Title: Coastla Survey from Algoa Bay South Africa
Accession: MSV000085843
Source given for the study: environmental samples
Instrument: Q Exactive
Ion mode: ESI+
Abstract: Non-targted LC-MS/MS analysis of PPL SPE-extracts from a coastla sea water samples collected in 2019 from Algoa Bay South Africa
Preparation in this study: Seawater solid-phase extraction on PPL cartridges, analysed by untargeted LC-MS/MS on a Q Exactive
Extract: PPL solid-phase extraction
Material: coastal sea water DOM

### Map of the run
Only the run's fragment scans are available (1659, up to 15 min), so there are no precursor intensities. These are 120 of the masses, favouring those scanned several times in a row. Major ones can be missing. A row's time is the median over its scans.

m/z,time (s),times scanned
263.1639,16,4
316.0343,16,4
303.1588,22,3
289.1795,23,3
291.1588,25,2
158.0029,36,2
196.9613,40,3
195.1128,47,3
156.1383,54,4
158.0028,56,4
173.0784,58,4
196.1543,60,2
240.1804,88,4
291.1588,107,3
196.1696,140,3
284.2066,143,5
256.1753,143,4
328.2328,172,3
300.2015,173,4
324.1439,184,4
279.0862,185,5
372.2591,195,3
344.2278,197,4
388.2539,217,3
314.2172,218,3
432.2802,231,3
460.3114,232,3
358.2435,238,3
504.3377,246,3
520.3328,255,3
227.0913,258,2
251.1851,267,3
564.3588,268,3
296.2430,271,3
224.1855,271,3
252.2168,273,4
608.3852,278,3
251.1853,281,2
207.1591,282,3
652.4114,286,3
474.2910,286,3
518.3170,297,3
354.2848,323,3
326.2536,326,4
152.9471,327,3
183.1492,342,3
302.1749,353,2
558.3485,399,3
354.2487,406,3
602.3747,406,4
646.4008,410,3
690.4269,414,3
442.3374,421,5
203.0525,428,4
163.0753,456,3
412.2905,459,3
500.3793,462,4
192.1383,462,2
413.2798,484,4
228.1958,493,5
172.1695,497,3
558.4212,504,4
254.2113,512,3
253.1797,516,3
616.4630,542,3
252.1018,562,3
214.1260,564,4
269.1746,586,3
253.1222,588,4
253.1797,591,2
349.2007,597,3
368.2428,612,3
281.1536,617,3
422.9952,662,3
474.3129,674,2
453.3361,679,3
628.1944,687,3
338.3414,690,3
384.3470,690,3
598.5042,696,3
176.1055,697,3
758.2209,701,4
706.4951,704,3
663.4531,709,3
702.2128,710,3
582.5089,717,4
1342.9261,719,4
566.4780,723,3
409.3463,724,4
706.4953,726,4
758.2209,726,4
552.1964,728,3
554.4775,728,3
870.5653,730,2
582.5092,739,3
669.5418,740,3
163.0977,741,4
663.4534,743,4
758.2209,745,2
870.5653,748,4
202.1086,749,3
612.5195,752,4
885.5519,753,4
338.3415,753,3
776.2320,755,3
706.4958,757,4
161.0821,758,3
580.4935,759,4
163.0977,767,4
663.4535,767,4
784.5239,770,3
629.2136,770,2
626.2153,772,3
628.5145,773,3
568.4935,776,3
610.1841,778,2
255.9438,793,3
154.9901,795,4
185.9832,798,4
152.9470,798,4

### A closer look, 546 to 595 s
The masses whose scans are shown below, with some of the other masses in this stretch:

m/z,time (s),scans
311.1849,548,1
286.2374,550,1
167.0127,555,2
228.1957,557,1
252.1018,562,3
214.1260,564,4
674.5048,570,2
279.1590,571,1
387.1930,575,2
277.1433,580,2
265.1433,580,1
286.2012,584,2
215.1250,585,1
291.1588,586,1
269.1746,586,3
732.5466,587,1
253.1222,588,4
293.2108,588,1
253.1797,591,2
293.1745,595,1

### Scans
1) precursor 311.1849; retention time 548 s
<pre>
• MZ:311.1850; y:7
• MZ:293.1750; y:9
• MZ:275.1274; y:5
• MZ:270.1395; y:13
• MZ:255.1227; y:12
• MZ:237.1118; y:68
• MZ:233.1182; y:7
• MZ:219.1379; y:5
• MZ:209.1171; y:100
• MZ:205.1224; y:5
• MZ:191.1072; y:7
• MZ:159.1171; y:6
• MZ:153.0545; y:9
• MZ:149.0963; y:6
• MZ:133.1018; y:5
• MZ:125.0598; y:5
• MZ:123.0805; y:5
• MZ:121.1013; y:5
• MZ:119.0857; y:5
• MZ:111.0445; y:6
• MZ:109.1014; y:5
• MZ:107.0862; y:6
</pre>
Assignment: Ion C17H27O5+, likely [M+H]+ of C17H26O5; structure open.
Peak formulas, by exact mass:
- 107.0862 C8H11+
- 109.1014 C8H13+
- 111.0445 C6H7O2+
- 119.0857 C9H11+
- 121.1013 C9H13+
- 123.0805 C8H11O+
- 125.0598 C7H9O2+
- 133.1018 C10H13+
- 149.0963 C10H13O+
- 153.0545 C8H9O3+
- 159.1171 C12H15+
- 191.1072 C12H15O2+
- 205.1224 C13H17O2+
- 209.1171 C12H17O3+
- 219.1379 C14H19O2+
- 233.1182 C14H17O3+
- 237.1118 C13H17O4+
- 255.1227 C13H19O5+
- 293.1750 C17H25O4+
- 311.1850 C17H27O5+ (precursor)

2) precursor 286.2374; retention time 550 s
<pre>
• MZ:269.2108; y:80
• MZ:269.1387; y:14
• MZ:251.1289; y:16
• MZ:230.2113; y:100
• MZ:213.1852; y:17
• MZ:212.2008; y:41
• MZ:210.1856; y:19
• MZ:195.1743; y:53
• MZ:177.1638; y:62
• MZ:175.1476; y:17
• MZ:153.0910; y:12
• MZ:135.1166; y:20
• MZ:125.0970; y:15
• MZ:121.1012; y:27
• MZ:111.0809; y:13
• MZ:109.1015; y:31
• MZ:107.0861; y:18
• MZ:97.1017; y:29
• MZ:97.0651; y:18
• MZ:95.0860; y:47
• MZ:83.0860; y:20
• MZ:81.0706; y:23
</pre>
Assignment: Ion C16H32NO3+, likely [M+H]+ of C16H31NO3; structure open.
Peak formulas, by exact mass:
- 81.0706 C6H9+
- 83.0860 C6H11+
- 95.0860 C7H11+
- 97.0651 C6H9O+
- 97.1017 C7H13+
- 107.0861 C8H11+
- 109.1015 C8H13+
- 111.0809 C7H11O+
- 121.1012 C9H13+
- 125.0970 C8H13O+
- 135.1166 C10H15+
- 153.0910 C9H13O2+
- 175.1476 C13H19+
- 177.1638 C13H21+
- 195.1743 C13H23O+
- 210.1856 C13H24NO+
- 212.2008 C13H26NO+
- 213.1852 C13H25O2+
- 230.2113 C13H28NO2+
- 269.2108 C16H29O3+

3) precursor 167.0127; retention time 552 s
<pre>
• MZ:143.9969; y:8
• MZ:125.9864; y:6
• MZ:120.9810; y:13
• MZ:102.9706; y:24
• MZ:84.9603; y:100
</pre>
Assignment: Likely inorganic or metal-containing ion.

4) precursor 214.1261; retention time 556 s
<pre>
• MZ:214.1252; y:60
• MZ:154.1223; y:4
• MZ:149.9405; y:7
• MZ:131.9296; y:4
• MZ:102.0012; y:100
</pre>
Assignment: Octhilinone, CCCCCCCCn1sccc1=O; C11H19NOS, [M+H]+. No standard was run.
Possible structures for C11H19NOS [M+H]+ (probability):
- Octhilinone, CCCCCCCCn1sccc1=O (92%)
- 2-octoxy-1,3-thiazole, CCCCCCCCOc1nccs1 (3%)
- none of these (5%)
Peak formulas, by exact mass:
- 102.0012 C3H4NOS+
- 214.1252 C11H20NOS+ (precursor)

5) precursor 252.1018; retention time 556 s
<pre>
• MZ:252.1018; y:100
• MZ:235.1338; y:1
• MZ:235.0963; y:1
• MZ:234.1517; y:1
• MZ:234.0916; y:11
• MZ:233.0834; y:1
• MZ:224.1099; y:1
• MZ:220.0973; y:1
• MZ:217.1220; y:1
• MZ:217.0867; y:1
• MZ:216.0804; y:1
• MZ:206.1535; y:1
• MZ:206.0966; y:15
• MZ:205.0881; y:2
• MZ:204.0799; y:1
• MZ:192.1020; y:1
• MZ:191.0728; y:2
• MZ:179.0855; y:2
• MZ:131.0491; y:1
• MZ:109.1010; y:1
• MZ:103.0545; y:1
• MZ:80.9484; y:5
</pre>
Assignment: Ion C16H14NO2+, likely [M+H]+ of C16H13NO2; structure open.
Peak formulas, by exact mass:
- 131.0491 C9H7O+
- 179.0855 C14H11+
- 191.0728 C14H9N+•
- 206.0966 C15H12N+
- 216.0804 C16H10N+
- 234.0916 C16H12NO+
- 252.1018 C16H14NO2+ (precursor)

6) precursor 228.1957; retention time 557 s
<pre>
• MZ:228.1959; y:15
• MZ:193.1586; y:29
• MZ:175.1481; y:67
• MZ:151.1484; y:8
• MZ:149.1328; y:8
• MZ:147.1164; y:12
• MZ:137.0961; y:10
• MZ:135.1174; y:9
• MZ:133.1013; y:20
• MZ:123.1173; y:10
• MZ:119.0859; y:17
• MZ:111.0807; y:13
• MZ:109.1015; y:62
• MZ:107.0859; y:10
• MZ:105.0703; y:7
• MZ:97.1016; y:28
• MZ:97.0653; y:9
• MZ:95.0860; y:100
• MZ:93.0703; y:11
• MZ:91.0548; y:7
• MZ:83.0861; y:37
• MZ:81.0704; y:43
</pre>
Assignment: Ion formula C13H26NO2+; adduct and structure open.
Peak formulas, by exact mass:
- 81.0704 C6H9+
- 83.0861 C6H11+
- 91.0548 C7H7+
- 93.0703 C7H9+
- 95.0860 C7H11+
- 97.0653 C6H9O+
- 97.1016 C7H13+
- 105.0703 C8H9+
- 107.0859 C8H11+
- 109.1015 C8H13+
- 111.0807 C7H11O+
- 119.0859 C9H11+
- 123.1173 C9H15+
- 133.1013 C10H13+
- 135.1174 C10H15+
- 147.1164 C11H15+
- 149.1328 C11H17+
- 151.1484 C11H19+
- 175.1481 C13H19+
- 193.1586 C13H21O+
- 228.1959 C13H26NO2+ (precursor)

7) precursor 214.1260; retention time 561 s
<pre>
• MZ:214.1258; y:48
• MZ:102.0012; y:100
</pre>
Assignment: Octhilinone, CCCCCCCCn1sccc1=O; C11H19NOS, [M+H]+. No standard was run.
Possible structures for C11H19NOS [M+H]+ (probability):
- Octhilinone, CCCCCCCCn1sccc1=O (93%)
- 2-octoxy-1,3-thiazole, CCCCCCCCOc1nccs1 (3%)
- none of these (4%)
Peak formulas, by exact mass:
- 102.0012 C3H4NOS+
- 214.1258 C11H20NOS+ (precursor)

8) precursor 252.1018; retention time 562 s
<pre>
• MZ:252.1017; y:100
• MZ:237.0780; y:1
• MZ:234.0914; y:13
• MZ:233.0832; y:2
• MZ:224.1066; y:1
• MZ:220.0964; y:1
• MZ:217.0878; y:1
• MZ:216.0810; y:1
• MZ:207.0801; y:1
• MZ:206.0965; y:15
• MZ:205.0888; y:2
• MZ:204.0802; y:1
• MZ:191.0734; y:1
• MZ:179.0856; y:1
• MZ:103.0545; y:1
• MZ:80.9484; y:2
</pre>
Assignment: Ion C16H14NO2+, likely [M+H]+ of C16H13NO2; structure open.
Peak formulas, by exact mass:
- 179.0856 C14H11+
- 205.0888 C15H11N+•
- 206.0965 C15H12N+
- 224.1066 C15H14NO+
- 233.0832 C16H11NO+•
- 234.0914 C16H12NO+
- 252.1017 C16H14NO2+ (precursor)

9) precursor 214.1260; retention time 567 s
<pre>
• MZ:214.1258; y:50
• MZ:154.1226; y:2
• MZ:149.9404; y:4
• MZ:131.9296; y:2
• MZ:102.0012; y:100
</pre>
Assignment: Octhilinone, CCCCCCCCn1sccc1=O; C11H19NOS, [M+H]+. No standard was run.
Possible structures for C11H19NOS [M+H]+ (probability):
- Octhilinone, CCCCCCCCn1sccc1=O (93%)
- 2-octoxy-1,3-thiazole, CCCCCCCCOc1nccs1 (3%)
- none of these (4%)
Peak formulas, by exact mass:
- 102.0012 C3H4NOS+
- 214.1258 C11H20NOS+ (precursor)

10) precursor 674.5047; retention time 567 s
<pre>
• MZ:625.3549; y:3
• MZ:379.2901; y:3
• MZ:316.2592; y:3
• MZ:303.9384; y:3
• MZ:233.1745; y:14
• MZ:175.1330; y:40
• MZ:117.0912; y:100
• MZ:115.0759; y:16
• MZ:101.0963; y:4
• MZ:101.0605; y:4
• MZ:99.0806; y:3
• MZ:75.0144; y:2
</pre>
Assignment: [M+NH4]+ of C33H68O12, probably PPG (11), CC(O)COC(C)COC(C)COC(C)COC(C)COC(C)COC(C)COC(C)COC(C)COC(C)COC(C)CO.
Possible structures for C33H68O12 [M+NH4]+ (probability):
- PPG (11), CC(O)COC(C)COC(C)COC(C)COC(C)COC(C)COC(C)COC(C)COC(C)COC(C)COC(C)CO (70%)
- none of these (30%)
Peak formulas, by exact mass:
- 101.0963 C6H13O+
- 115.0759 C6H11O2+
- 117.0912 C6H13O2+
- 175.1330 C9H19O3+
- 233.1745 C12H25O4+

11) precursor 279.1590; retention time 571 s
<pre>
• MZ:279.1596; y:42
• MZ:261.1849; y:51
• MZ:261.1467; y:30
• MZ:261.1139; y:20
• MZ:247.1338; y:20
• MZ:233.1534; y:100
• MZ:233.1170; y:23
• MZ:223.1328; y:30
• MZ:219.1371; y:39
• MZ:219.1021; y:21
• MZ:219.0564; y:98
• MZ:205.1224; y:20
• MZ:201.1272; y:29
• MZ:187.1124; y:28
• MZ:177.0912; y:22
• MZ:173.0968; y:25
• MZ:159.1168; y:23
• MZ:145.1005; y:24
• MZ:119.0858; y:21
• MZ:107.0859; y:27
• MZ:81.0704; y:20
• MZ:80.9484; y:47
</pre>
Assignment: Ion formula C16H23O4+; adduct and structure open.
Peak formulas, by exact mass:
- 81.0704 C6H9+
- 107.0859 C8H11+
- 119.0858 C9H11+
- 159.1168 C12H15+
- 173.0968 C12H13O+
- 177.0912 C11H13O2+
- 187.1124 C13H15O+
- 201.1272 C14H17O+
- 205.1224 C13H17O2+
- 219.1021 C13H15O3+
- 223.1328 C13H19O3+
- 233.1170 C14H17O3+
- 233.1534 C15H21O2+
- 247.1338 C15H19O3+
- 279.1596 C16H23O4+ (precursor)

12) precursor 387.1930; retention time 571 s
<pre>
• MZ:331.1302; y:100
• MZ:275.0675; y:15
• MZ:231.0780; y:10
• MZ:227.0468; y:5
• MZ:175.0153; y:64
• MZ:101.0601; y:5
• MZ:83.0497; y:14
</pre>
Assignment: Best ion formula, uncertain: C21H27N2O5+.
Peak formulas, by exact mass:
- 83.0497 C5H7O+
- 101.0601 C5H9O2+
- 275.0675 C13H11N2O5+
- 331.1302 C17H19N2O5+

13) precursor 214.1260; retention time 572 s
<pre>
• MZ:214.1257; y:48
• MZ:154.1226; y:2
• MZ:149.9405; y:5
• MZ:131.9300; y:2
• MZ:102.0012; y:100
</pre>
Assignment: Octhilinone, CCCCCCCCn1sccc1=O; C11H19NOS, [M+H]+. No standard was run.
Possible structures for C11H19NOS [M+H]+ (probability):
- Octhilinone, CCCCCCCCn1sccc1=O (93%)
- 2-octoxy-1,3-thiazole, CCCCCCCCOc1nccs1 (3%)
- none of these (4%)
Peak formulas, by exact mass:
- 102.0012 C3H4NOS+
- 214.1257 C11H20NOS+ (precursor)

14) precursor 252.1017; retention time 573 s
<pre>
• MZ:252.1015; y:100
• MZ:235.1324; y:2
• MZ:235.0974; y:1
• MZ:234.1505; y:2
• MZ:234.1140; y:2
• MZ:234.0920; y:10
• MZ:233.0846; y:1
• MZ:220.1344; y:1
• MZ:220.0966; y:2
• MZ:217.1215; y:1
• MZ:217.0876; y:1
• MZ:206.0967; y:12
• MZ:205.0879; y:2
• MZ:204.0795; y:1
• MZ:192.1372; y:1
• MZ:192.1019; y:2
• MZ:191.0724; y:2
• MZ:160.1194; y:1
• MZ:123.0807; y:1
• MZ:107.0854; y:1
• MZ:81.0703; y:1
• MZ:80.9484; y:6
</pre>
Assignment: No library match. No confident formula. Precursor loses H2O to 234.0920, CH2O2 to 206.0967. Low-mass fragments fit 123.0807 C8H11O+, 81.0703 C6H9+.

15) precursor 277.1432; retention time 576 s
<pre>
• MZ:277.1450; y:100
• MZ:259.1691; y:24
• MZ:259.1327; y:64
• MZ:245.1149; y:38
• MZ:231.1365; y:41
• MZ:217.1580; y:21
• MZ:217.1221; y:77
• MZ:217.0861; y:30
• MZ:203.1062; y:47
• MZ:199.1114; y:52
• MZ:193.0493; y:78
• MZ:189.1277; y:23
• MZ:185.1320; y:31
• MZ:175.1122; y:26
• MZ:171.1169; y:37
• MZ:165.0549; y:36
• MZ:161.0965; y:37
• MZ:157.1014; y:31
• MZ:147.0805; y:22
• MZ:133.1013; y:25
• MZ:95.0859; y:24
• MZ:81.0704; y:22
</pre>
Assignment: Ion formula C16H21O4+; adduct and structure open.
Peak formulas, by exact mass:
- 81.0704 C6H9+
- 95.0859 C7H11+
- 133.1013 C10H13+
- 147.0805 C10H11O+
- 157.1014 C12H13+
- 161.0965 C11H13O+
- 165.0549 C9H9O3+
- 171.1169 C13H15+
- 175.1122 C12H15O+
- 185.1320 C14H17+
- 189.1277 C13H17O+
- 193.0493 C10H9O4+
- 199.1114 C14H15O+
- 203.1062 C13H15O2+
- 217.0861 C13H13O3+
- 217.1221 C14H17O2+
- 259.1327 C16H19O3+
- 277.1450 C16H21O4+ (precursor)

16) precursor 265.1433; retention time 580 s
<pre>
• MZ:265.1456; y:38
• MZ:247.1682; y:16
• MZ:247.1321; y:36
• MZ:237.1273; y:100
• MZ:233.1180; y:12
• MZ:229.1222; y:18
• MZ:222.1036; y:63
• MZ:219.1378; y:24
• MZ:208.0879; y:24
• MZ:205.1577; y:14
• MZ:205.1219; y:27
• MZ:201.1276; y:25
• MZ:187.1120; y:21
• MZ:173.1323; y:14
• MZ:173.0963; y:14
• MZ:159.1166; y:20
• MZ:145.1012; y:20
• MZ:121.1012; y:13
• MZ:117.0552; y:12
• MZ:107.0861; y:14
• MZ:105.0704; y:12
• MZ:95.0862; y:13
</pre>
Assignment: Ion formula C15H21O4+; adduct and structure open.
Possible structures for C15H20O4 [M+H]+ (probability):
- CC(C(=O)O)=C1CCC2(C)CCC(=O)C(C)C2C1=O (15%)
- none of these (85%)
Peak formulas, by exact mass:
- 95.0862 C7H11+
- 105.0704 C8H9+
- 107.0861 C8H11+
- 117.0552 C5H9O3+
- 121.1012 C9H13+
- 145.1012 C11H13+
- 159.1166 C12H15+
- 173.0963 C12H13O+
- 173.1323 C13H17+
- 187.1120 C13H15O+
- 201.1276 C14H17O+
- 205.1219 C13H17O2+
- 219.1378 C14H19O2+
- 229.1222 C15H17O2+
- 233.1180 C14H17O3+
- 265.1456 C15H21O4+ (precursor)

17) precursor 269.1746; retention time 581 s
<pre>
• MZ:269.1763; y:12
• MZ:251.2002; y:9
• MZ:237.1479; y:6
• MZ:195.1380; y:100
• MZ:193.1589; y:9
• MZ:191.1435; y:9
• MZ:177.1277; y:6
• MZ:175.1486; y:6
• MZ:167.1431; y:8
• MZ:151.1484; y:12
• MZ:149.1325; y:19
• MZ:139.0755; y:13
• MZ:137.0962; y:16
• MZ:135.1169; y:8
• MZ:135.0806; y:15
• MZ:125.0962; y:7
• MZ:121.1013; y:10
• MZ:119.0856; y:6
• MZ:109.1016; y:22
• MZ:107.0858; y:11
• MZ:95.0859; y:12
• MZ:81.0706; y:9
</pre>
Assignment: Ion formula C15H25O4+; adduct and structure open.
Peak formulas, by exact mass:
- 81.0706 C6H9+
- 95.0859 C7H11+
- 107.0858 C8H11+
- 109.1016 C8H13+
- 119.0856 C9H11+
- 121.1013 C9H13+
- 125.0962 C8H13O+
- 135.0806 C9H11O+
- 135.1169 C10H15+
- 137.0962 C9H13O+
- 139.0755 C8H11O2+
- 149.1325 C11H17+
- 151.1484 C11H19+
- 167.1431 C11H19O+
- 175.1486 C13H19+
- 177.1277 C12H17O+
- 191.1435 C13H19O+
- 193.1589 C13H21O+
- 195.1380 C12H19O2+
- 269.1763 C15H25O4+ (precursor)

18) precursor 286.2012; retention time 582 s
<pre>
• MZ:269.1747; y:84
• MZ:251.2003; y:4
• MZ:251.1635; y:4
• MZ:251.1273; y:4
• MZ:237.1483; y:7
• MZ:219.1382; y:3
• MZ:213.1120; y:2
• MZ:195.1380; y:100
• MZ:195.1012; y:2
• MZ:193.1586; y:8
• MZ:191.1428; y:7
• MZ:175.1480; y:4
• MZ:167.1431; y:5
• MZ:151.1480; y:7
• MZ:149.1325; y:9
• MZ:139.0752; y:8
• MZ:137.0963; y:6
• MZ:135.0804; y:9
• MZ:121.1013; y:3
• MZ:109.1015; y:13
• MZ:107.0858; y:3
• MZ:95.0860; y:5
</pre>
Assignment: Ion formula C15H28NO4+; adduct and structure open.
Peak formulas, by exact mass:
- 95.0860 C7H11+
- 109.1015 C8H13+
- 135.0804 C9H11O+
- 137.0963 C9H13O+
- 139.0752 C8H11O2+
- 149.1325 C11H17+
- 151.1480 C11H19+
- 167.1431 C11H19O+
- 191.1428 C13H19O+
- 193.1586 C13H21O+
- 195.1380 C12H19O2+
- 237.1483 C14H21O3+
- 269.1747 C15H25O4+

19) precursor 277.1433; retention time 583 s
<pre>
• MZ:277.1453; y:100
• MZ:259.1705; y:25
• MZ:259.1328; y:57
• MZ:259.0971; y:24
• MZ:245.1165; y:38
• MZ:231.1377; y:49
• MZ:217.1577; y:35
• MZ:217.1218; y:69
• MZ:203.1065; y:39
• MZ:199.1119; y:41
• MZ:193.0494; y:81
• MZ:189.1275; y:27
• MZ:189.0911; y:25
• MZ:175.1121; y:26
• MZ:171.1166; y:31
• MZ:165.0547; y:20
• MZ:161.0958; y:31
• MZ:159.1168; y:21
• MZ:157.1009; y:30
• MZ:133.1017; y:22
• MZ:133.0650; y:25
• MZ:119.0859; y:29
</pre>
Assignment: Ion formula C16H21O4+; adduct and structure open.
Peak formulas, by exact mass:
- 119.0859 C9H11+
- 133.0650 C9H9O+
- 133.1017 C10H13+
- 157.1009 C12H13+
- 159.1168 C12H15+
- 161.0958 C11H13O+
- 165.0547 C9H9O3+
- 171.1166 C13H15+
- 175.1121 C12H15O+
- 189.0911 C12H13O2+
- 189.1275 C13H17O+
- 193.0494 C10H9O4+
- 199.1119 C14H15O+
- 203.1065 C13H15O2+
- 231.1377 C15H19O2+
- 259.1328 C16H19O3+
- 277.1453 C16H21O4+ (precursor)

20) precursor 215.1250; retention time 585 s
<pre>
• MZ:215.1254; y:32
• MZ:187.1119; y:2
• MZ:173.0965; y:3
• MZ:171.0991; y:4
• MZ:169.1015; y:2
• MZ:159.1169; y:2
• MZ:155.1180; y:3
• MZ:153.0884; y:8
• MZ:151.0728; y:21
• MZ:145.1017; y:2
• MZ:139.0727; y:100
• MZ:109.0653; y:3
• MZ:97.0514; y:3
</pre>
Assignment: Tentatively 2-N,4-N-bis(methoxymethyl)-1,3,5-triazine-2,4,6-triamine, COCNc1nc(N)nc(NCOC)n1 or a related isomer (C7H14N6O2, [M+H]+).

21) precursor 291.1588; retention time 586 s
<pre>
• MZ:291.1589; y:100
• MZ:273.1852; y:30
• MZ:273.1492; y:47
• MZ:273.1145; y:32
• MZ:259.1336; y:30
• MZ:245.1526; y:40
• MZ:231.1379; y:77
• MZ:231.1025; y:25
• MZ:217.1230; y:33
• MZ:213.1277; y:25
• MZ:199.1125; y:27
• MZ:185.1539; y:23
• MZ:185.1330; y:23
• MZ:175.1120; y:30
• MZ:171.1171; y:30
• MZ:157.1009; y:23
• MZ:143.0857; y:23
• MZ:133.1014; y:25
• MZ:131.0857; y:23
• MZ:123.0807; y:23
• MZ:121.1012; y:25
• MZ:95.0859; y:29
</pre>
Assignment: Ion formula C17H23O4+; adduct and structure open.
Peak formulas, by exact mass:
- 95.0859 C7H11+
- 121.1012 C9H13+
- 123.0807 C8H11O+
- 131.0857 C10H11+
- 133.1014 C10H13+
- 143.0857 C11H11+
- 157.1009 C12H13+
- 171.1171 C13H15+
- 175.1120 C12H15O+
- 185.1330 C14H17+
- 199.1125 C14H15O+
- 213.1277 C15H17O+
- 217.1230 C14H17O2+
- 231.1025 C14H15O3+
- 231.1379 C15H19O2+
- 259.1336 C16H19O3+
- 273.1492 C17H21O3+
- 291.1589 C17H23O4+ (precursor)

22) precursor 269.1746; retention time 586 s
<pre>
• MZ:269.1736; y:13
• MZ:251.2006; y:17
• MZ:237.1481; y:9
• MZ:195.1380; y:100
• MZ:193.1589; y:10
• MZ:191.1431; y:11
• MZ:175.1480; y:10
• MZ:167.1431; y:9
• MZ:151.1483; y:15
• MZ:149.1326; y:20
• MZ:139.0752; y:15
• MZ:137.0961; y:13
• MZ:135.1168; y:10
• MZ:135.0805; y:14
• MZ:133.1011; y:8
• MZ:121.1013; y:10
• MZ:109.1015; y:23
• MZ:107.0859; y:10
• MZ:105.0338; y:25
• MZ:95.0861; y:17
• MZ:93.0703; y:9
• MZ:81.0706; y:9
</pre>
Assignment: Ion C15H25O4+, likely [M+H]+ of C15H24O4; structure open.
Peak formulas, by exact mass:
- 81.0706 C6H9+
- 93.0703 C7H9+
- 95.0861 C7H11+
- 105.0338 C7H5O+
- 107.0859 C8H11+
- 109.1015 C8H13+
- 121.1013 C9H13+
- 133.1011 C10H13+
- 135.0805 C9H11O+
- 135.1168 C10H15+
- 137.0961 C9H13O+
- 139.0752 C8H11O2+
- 149.1326 C11H17+
- 151.1483 C11H19+
- 167.1431 C11H19O+
- 175.1480 C13H19+
- 191.1431 C13H19O+
- 193.1589 C13H21O+
- 195.1380 C12H19O2+
- 269.1736 C15H25O4+ (precursor)

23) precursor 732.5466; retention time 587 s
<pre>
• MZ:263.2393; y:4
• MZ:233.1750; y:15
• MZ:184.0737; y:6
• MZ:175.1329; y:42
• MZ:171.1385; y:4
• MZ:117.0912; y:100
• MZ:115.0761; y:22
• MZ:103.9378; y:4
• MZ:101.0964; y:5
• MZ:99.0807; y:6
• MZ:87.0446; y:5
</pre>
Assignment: [M+NH4]+ of C36H74O13, probably PPG (12), CC(O)COC(C)COC(C)COC(C)COC(C)COC(C)COC(C)COC(C)COC(C)COC(C)COC(C)COC(C)CO. Class: Organooxygen compounds.
Possible structures for C36H74O13 [M+NH4]+ (probability):
- PPG (12), CC(O)COC(C)COC(C)COC(C)COC(C)COC(C)COC(C)COC(C)COC(C)COC(C)COC(C)COC(C)CO (89%)
- none of these (11%)
Peak formulas, by exact mass:
- 87.0446 C4H7O2+
- 99.0807 C6H11O+
- 101.0964 C6H13O+
- 115.0761 C6H11O2+
- 117.0912 C6H13O2+
- 171.1385 C10H19O2+
- 175.1329 C9H19O3+
- 233.1750 C12H25O4+

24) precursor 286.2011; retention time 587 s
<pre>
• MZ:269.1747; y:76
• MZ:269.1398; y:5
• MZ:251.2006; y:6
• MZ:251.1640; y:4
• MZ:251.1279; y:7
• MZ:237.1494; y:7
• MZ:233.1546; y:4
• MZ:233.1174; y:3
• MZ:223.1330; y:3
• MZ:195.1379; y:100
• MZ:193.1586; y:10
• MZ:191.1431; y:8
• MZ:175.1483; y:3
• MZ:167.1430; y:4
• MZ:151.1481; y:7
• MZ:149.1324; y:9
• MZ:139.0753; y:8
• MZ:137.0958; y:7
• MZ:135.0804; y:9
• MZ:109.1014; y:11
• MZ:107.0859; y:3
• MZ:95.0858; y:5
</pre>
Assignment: Elutes with scan 22, and together they fit one molecule, C15H24O4, as [M+H]+ there and [M+NH4]+ here. The ion is then C15H28NO4+.
Peak formulas, by exact mass:
- 95.0858 C7H11+
- 109.1014 C8H13+
- 135.0804 C9H11O+
- 137.0958 C9H13O+
- 139.0753 C8H11O2+
- 149.1324 C11H17+
- 151.1481 C11H19+
- 167.1430 C11H19O+
- 191.1431 C13H19O+
- 193.1586 C13H21O+
- 195.1379 C12H19O2+
- 237.1494 C14H21O3+
- 251.1640 C15H23O3+
- 269.1747 C15H25O4+

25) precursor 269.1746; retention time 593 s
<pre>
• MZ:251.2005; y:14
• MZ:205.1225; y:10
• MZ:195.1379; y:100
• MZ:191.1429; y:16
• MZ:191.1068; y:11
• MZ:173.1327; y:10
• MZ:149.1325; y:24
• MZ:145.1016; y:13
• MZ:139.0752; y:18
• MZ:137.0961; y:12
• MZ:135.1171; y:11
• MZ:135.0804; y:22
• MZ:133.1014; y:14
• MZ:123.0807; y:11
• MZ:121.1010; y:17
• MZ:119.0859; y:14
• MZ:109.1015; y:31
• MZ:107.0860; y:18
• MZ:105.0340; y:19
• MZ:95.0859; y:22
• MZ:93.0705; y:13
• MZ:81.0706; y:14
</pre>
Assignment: Ion formula C15H25O4+; adduct and structure open.
Peak formulas, by exact mass:
- 81.0706 C6H9+
- 93.0705 C7H9+
- 95.0859 C7H11+
- 105.0340 C7H5O+
- 107.0860 C8H11+
- 109.1015 C8H13+
- 119.0859 C9H11+
- 121.1010 C9H13+
- 123.0807 C8H11O+
- 133.1014 C10H13+
- 135.0804 C9H11O+
- 135.1171 C10H15+
- 137.0961 C9H13O+
- 139.0752 C8H11O2+
- 145.1016 C11H13+
- 149.1325 C11H17+
- 173.1327 C13H17+
- 191.1068 C12H15O2+
- 191.1429 C13H19O+
- 195.1379 C12H19O2+
- 205.1225 C13H17O2+

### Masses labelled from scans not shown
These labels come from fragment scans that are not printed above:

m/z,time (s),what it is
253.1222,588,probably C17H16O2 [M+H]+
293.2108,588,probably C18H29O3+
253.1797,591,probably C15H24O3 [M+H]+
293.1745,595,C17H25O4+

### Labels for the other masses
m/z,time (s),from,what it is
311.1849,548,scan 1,probably C17H26O5 [M+H]+
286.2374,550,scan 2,probably C16H31NO3 [M+H]+
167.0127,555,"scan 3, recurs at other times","probably an inorganic or metal-containing ion (perhaps background, or a peak's tail)"
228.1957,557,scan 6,C13H26NO2+
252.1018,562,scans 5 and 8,probably C16H13NO2 [M+H]+
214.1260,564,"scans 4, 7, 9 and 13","Octhilinone, C11H19NOS [M+H]+, usually a lab contaminant"
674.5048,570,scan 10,"likely PPG (11), C33H68O12 [M+NH4]+, usually a lab contaminant"
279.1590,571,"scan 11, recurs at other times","C16H23O4+ (perhaps background, or a peak's tail)"
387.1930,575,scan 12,tentatively C21H27N2O5+
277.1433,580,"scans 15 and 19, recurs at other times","C16H21O4+ (perhaps background, or a peak's tail)"
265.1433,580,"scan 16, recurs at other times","C15H21O4+ (perhaps background, or a peak's tail)"
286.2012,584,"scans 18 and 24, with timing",probably [M+NH4]+ of the molecule that gives 269.1746 (C15H24O4)
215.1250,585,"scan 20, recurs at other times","tentatively 2-N,4-N-bis(methoxymethyl)-1,3,5-triazine-2,4,6-triamine or an isomer, C7H14N6O2 [M+H]+, usually a lab contaminant (perhaps background, or a peak's tail)"
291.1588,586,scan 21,C17H23O4+
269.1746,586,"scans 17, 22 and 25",probably C15H24O4 [M+H]+
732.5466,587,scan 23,"likely PPG (12), C36H74O13 [M+NH4]+, usually a lab contaminant"

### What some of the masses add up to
- At 586 s, 2 masses probably come from one molecule, C15H24O4: 269.1746 [M+H]+ and 286.2012 [M+NH4]+.